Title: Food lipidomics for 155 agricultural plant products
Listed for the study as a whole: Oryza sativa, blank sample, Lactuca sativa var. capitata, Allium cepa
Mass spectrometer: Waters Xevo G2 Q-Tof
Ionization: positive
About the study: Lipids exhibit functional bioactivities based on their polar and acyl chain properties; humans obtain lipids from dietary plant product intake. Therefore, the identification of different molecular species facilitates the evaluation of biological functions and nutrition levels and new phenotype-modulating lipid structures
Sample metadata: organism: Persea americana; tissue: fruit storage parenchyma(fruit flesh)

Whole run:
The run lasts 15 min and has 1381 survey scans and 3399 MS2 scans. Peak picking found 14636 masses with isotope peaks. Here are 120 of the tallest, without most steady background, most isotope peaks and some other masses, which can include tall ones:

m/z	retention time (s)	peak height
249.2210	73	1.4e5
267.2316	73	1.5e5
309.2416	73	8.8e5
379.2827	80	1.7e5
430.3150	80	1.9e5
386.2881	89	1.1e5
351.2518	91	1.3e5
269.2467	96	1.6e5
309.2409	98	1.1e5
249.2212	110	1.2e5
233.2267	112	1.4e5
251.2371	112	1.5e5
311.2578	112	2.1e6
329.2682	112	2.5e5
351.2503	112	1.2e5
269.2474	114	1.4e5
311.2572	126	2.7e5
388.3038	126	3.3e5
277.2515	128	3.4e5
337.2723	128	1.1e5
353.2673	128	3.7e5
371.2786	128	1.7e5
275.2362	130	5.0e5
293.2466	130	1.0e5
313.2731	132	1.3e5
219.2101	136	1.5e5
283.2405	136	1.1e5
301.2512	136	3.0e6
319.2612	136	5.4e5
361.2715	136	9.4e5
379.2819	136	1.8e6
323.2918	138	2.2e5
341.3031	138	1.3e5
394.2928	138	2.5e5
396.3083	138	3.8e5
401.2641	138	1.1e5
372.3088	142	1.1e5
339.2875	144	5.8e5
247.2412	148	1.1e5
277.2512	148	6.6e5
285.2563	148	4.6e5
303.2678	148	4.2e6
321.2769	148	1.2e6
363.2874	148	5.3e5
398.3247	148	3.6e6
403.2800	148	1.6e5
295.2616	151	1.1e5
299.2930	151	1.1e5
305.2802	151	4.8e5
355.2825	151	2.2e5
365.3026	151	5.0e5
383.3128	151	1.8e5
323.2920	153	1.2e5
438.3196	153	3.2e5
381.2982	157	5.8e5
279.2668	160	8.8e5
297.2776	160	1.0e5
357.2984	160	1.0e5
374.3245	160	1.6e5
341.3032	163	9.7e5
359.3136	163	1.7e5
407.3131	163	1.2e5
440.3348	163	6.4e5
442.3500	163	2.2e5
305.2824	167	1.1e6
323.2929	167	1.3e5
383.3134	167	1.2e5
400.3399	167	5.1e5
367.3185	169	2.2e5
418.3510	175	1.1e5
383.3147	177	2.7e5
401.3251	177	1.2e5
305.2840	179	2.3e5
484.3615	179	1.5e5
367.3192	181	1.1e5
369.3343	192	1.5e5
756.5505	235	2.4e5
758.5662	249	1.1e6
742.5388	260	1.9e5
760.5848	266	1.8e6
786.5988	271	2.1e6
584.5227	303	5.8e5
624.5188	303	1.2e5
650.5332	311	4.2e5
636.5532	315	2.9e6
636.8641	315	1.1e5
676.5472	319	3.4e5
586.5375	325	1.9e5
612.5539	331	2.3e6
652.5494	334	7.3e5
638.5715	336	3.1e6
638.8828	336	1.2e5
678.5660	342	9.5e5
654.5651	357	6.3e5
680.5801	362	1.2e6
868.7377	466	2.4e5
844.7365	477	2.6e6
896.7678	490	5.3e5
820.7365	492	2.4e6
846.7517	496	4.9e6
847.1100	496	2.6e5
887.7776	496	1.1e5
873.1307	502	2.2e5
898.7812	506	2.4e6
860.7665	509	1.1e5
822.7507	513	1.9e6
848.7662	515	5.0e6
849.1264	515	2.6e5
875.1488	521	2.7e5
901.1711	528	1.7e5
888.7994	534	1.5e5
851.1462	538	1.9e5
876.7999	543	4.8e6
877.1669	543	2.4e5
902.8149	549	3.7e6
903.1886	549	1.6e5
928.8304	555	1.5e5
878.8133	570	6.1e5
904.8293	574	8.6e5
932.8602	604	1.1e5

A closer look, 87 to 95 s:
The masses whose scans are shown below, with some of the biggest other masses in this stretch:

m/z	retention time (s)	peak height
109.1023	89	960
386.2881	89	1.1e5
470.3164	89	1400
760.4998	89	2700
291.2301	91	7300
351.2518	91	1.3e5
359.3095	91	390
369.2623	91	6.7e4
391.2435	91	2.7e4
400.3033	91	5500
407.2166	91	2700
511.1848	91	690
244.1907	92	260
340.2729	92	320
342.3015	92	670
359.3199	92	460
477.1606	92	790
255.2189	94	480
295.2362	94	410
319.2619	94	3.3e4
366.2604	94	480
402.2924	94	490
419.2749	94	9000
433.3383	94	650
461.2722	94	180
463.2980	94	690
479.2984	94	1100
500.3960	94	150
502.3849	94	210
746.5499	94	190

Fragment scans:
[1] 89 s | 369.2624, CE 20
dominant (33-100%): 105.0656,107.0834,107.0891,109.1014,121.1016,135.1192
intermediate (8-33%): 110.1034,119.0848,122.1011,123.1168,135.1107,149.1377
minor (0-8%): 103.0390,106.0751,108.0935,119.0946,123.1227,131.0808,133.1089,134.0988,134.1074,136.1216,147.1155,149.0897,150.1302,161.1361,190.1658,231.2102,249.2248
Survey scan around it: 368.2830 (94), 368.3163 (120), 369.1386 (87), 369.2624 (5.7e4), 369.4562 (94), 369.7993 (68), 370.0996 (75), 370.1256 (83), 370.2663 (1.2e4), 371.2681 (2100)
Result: Composition C21H37O5+; not identified further. This ion alone may not settle the call. Some main peaks are unassigned, so the spectrum may be mixed.

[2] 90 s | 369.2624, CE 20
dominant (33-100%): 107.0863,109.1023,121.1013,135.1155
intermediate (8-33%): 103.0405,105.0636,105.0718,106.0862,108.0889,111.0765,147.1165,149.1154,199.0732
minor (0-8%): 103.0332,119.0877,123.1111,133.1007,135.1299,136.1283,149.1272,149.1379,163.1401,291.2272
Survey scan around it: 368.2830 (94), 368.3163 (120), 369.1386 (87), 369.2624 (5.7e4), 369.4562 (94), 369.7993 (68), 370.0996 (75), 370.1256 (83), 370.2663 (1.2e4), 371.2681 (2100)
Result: Composition C21H37O5+; not identified further.
Peaks:
147.1165 C11H15+
133.1007 C10H13+
107.0863 C8H11+

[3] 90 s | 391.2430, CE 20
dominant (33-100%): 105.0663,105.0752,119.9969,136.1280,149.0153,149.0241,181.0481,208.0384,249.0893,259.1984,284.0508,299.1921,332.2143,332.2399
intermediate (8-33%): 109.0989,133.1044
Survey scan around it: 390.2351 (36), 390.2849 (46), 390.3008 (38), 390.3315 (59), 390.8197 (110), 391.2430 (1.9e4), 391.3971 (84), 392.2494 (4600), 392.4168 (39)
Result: Comes out with scan 1, and together they fit one molecule, C21H36O5, as [M+H]+ there and [M+Na]+ here. That would make the ion C21H36NaO5+.

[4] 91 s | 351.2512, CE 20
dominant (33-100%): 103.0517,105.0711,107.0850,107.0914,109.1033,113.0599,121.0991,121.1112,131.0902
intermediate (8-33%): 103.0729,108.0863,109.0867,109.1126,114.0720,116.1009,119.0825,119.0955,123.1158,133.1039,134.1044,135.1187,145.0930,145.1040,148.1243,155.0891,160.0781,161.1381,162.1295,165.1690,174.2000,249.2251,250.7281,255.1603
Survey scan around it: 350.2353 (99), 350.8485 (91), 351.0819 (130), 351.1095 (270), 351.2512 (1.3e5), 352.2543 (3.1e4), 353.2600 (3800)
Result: Tentative composition C21H35O4+. Some main peaks are unassigned, so the spectrum may be mixed.

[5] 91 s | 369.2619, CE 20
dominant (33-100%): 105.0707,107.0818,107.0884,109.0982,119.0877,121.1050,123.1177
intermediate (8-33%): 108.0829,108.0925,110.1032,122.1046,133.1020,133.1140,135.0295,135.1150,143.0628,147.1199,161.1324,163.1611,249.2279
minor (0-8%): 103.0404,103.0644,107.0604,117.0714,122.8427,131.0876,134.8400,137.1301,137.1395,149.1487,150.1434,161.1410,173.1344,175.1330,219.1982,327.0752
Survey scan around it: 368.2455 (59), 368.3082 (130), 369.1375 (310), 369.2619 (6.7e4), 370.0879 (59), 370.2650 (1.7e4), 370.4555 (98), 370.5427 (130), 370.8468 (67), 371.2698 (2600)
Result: Composition C21H37O5+; not identified further. Some main peaks are unassigned, so the spectrum may be mixed.

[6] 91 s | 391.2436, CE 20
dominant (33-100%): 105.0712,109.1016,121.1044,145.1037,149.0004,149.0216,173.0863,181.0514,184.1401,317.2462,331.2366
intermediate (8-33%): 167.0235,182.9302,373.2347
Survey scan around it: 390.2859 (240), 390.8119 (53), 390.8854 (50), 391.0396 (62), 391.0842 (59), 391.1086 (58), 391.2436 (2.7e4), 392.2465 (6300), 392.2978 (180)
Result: Appears at about the same time as scan 1, and the two masses fit one molecule, C21H36O5, as [M+H]+ there and [M+Na]+ here. The ion is then C21H36NaO5+.

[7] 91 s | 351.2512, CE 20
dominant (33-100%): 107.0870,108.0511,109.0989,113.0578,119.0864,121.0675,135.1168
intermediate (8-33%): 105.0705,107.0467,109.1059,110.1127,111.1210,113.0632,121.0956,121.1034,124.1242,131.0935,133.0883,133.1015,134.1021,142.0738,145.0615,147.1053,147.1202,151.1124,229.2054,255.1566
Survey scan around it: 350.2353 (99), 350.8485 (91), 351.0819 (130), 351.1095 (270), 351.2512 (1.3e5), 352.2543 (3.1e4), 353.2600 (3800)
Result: Tentative composition C21H35O4+. Some main peaks are unassigned, so the spectrum may be mixed.

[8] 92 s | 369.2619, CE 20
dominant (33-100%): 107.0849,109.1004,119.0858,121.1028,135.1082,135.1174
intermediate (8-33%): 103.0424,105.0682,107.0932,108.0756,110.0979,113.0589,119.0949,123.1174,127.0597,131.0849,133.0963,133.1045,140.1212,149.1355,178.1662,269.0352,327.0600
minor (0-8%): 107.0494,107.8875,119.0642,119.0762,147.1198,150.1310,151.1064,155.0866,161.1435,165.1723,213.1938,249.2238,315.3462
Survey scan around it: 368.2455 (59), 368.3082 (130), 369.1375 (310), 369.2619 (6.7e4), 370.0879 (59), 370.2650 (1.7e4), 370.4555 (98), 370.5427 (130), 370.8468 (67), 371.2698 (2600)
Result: Composition C21H37O5+; not identified further. This ion alone may not settle the call. Some main peaks are unassigned, so the spectrum may be mixed.

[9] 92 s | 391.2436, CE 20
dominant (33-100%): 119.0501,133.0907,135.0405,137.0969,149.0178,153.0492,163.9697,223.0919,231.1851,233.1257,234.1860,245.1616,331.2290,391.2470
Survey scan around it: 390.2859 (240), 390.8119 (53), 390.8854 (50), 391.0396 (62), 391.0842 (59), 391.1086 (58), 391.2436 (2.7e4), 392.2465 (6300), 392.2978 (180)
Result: Comes out with scan 1, and the two masses fit one molecule, C21H36O5, as [M+H]+ there and [M+Na]+ here. So this ion is probably C21H36NaO5+.

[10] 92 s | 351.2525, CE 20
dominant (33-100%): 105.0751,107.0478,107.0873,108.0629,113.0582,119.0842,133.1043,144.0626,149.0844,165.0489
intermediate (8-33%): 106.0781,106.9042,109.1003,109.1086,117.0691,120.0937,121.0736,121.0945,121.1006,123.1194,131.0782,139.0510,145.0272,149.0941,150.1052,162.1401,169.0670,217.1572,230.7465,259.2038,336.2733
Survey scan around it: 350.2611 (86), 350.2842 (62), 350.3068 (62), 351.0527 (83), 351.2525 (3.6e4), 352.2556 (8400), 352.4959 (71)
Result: Composition C21H35O4+; not identified further. This ion alone may not settle the call. Some main peaks are unassigned, so the spectrum may be mixed.

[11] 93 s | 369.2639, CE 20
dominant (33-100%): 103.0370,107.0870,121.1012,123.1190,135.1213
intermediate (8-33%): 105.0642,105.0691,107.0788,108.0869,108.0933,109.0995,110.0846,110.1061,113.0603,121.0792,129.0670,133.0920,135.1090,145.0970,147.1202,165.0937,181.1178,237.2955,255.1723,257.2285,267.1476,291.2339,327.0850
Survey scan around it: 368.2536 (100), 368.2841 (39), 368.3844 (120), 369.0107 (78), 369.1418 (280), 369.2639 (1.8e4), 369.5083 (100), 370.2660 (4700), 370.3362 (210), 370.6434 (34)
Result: Tentative composition C21H37O5+. This ion alone may not settle the call. Some main peaks are unassigned, so the spectrum may be mixed.

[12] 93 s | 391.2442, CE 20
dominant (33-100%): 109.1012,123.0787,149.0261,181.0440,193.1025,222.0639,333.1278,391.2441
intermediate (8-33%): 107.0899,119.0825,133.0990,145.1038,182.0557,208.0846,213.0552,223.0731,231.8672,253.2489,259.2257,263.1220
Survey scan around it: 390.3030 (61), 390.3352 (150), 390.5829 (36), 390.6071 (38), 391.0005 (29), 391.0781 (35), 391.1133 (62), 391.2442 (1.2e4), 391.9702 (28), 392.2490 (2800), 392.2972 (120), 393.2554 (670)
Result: Elutes with scan 1, and together they fit one molecule, C21H36O5, as [M+H]+ there and [M+Na]+ here. The ion is then C21H36NaO5+.

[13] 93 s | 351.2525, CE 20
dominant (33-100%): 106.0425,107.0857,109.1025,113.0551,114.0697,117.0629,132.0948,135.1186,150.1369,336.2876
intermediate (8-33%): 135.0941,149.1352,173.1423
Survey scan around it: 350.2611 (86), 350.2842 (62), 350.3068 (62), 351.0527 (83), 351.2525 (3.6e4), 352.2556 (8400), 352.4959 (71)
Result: Composition C21H35O4+; not identified further. This ion alone may not settle the call. Some main peaks are unassigned, so the spectrum may be mixed.

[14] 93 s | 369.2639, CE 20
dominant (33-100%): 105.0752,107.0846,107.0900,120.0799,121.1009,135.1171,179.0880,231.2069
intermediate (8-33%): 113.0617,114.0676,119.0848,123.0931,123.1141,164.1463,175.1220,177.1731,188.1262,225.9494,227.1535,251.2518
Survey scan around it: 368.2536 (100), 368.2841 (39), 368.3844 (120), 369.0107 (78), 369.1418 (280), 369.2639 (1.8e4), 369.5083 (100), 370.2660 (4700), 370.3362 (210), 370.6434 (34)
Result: No annotation.

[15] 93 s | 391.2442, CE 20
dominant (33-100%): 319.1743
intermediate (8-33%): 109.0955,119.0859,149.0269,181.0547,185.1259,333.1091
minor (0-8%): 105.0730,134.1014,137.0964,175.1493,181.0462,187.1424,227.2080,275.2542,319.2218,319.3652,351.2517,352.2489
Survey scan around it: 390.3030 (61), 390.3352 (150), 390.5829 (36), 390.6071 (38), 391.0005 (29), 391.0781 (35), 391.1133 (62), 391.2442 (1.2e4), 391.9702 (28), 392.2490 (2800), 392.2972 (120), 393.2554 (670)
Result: Elutes with scan 1, and together they fit one molecule, C21H36O5, as [M+H]+ there and [M+Na]+ here. That would make the ion C21H36NaO5+.

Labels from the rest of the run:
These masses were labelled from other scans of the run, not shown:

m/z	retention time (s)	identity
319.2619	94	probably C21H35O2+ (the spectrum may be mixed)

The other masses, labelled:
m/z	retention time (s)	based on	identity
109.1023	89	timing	probably an in-source fragment of the molecule that gives 369.2623 (C21H36O5)
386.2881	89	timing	probably [M+NH4]+ of the molecule that gives 369.2623 (C21H36O5)
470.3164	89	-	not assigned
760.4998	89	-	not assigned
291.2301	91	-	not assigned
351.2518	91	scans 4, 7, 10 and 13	tentatively C21H35O4+ (the spectrum may be mixed)
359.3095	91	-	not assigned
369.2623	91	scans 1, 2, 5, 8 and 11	probably C21H37O5+ (the spectrum may be mixed), which with 391.2435, 386.2881, 407.2166 and 109.1023 fits [M+H]+ of C21H36O5
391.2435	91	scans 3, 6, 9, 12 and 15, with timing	probably [M+Na]+ of the molecule that gives 369.2623 (C21H36O5)
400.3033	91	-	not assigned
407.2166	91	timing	probably [M+K]+ of the molecule that gives 369.2623 (C21H36O5)
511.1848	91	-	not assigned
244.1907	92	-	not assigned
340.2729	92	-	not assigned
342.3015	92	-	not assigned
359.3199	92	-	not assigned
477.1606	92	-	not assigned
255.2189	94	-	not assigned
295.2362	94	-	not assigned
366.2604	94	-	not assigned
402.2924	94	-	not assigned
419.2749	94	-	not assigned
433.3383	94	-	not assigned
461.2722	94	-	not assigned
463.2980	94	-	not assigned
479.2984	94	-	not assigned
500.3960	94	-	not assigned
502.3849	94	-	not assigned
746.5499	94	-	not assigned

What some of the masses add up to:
- At 91 s, 5 masses probably come from one molecule, C21H36O5: 369.2623 [M+H]+, 391.2435 [M+Na]+, 386.2881 [M+NH4]+, 407.2166 [M+K]+ and 109.1023 fragment.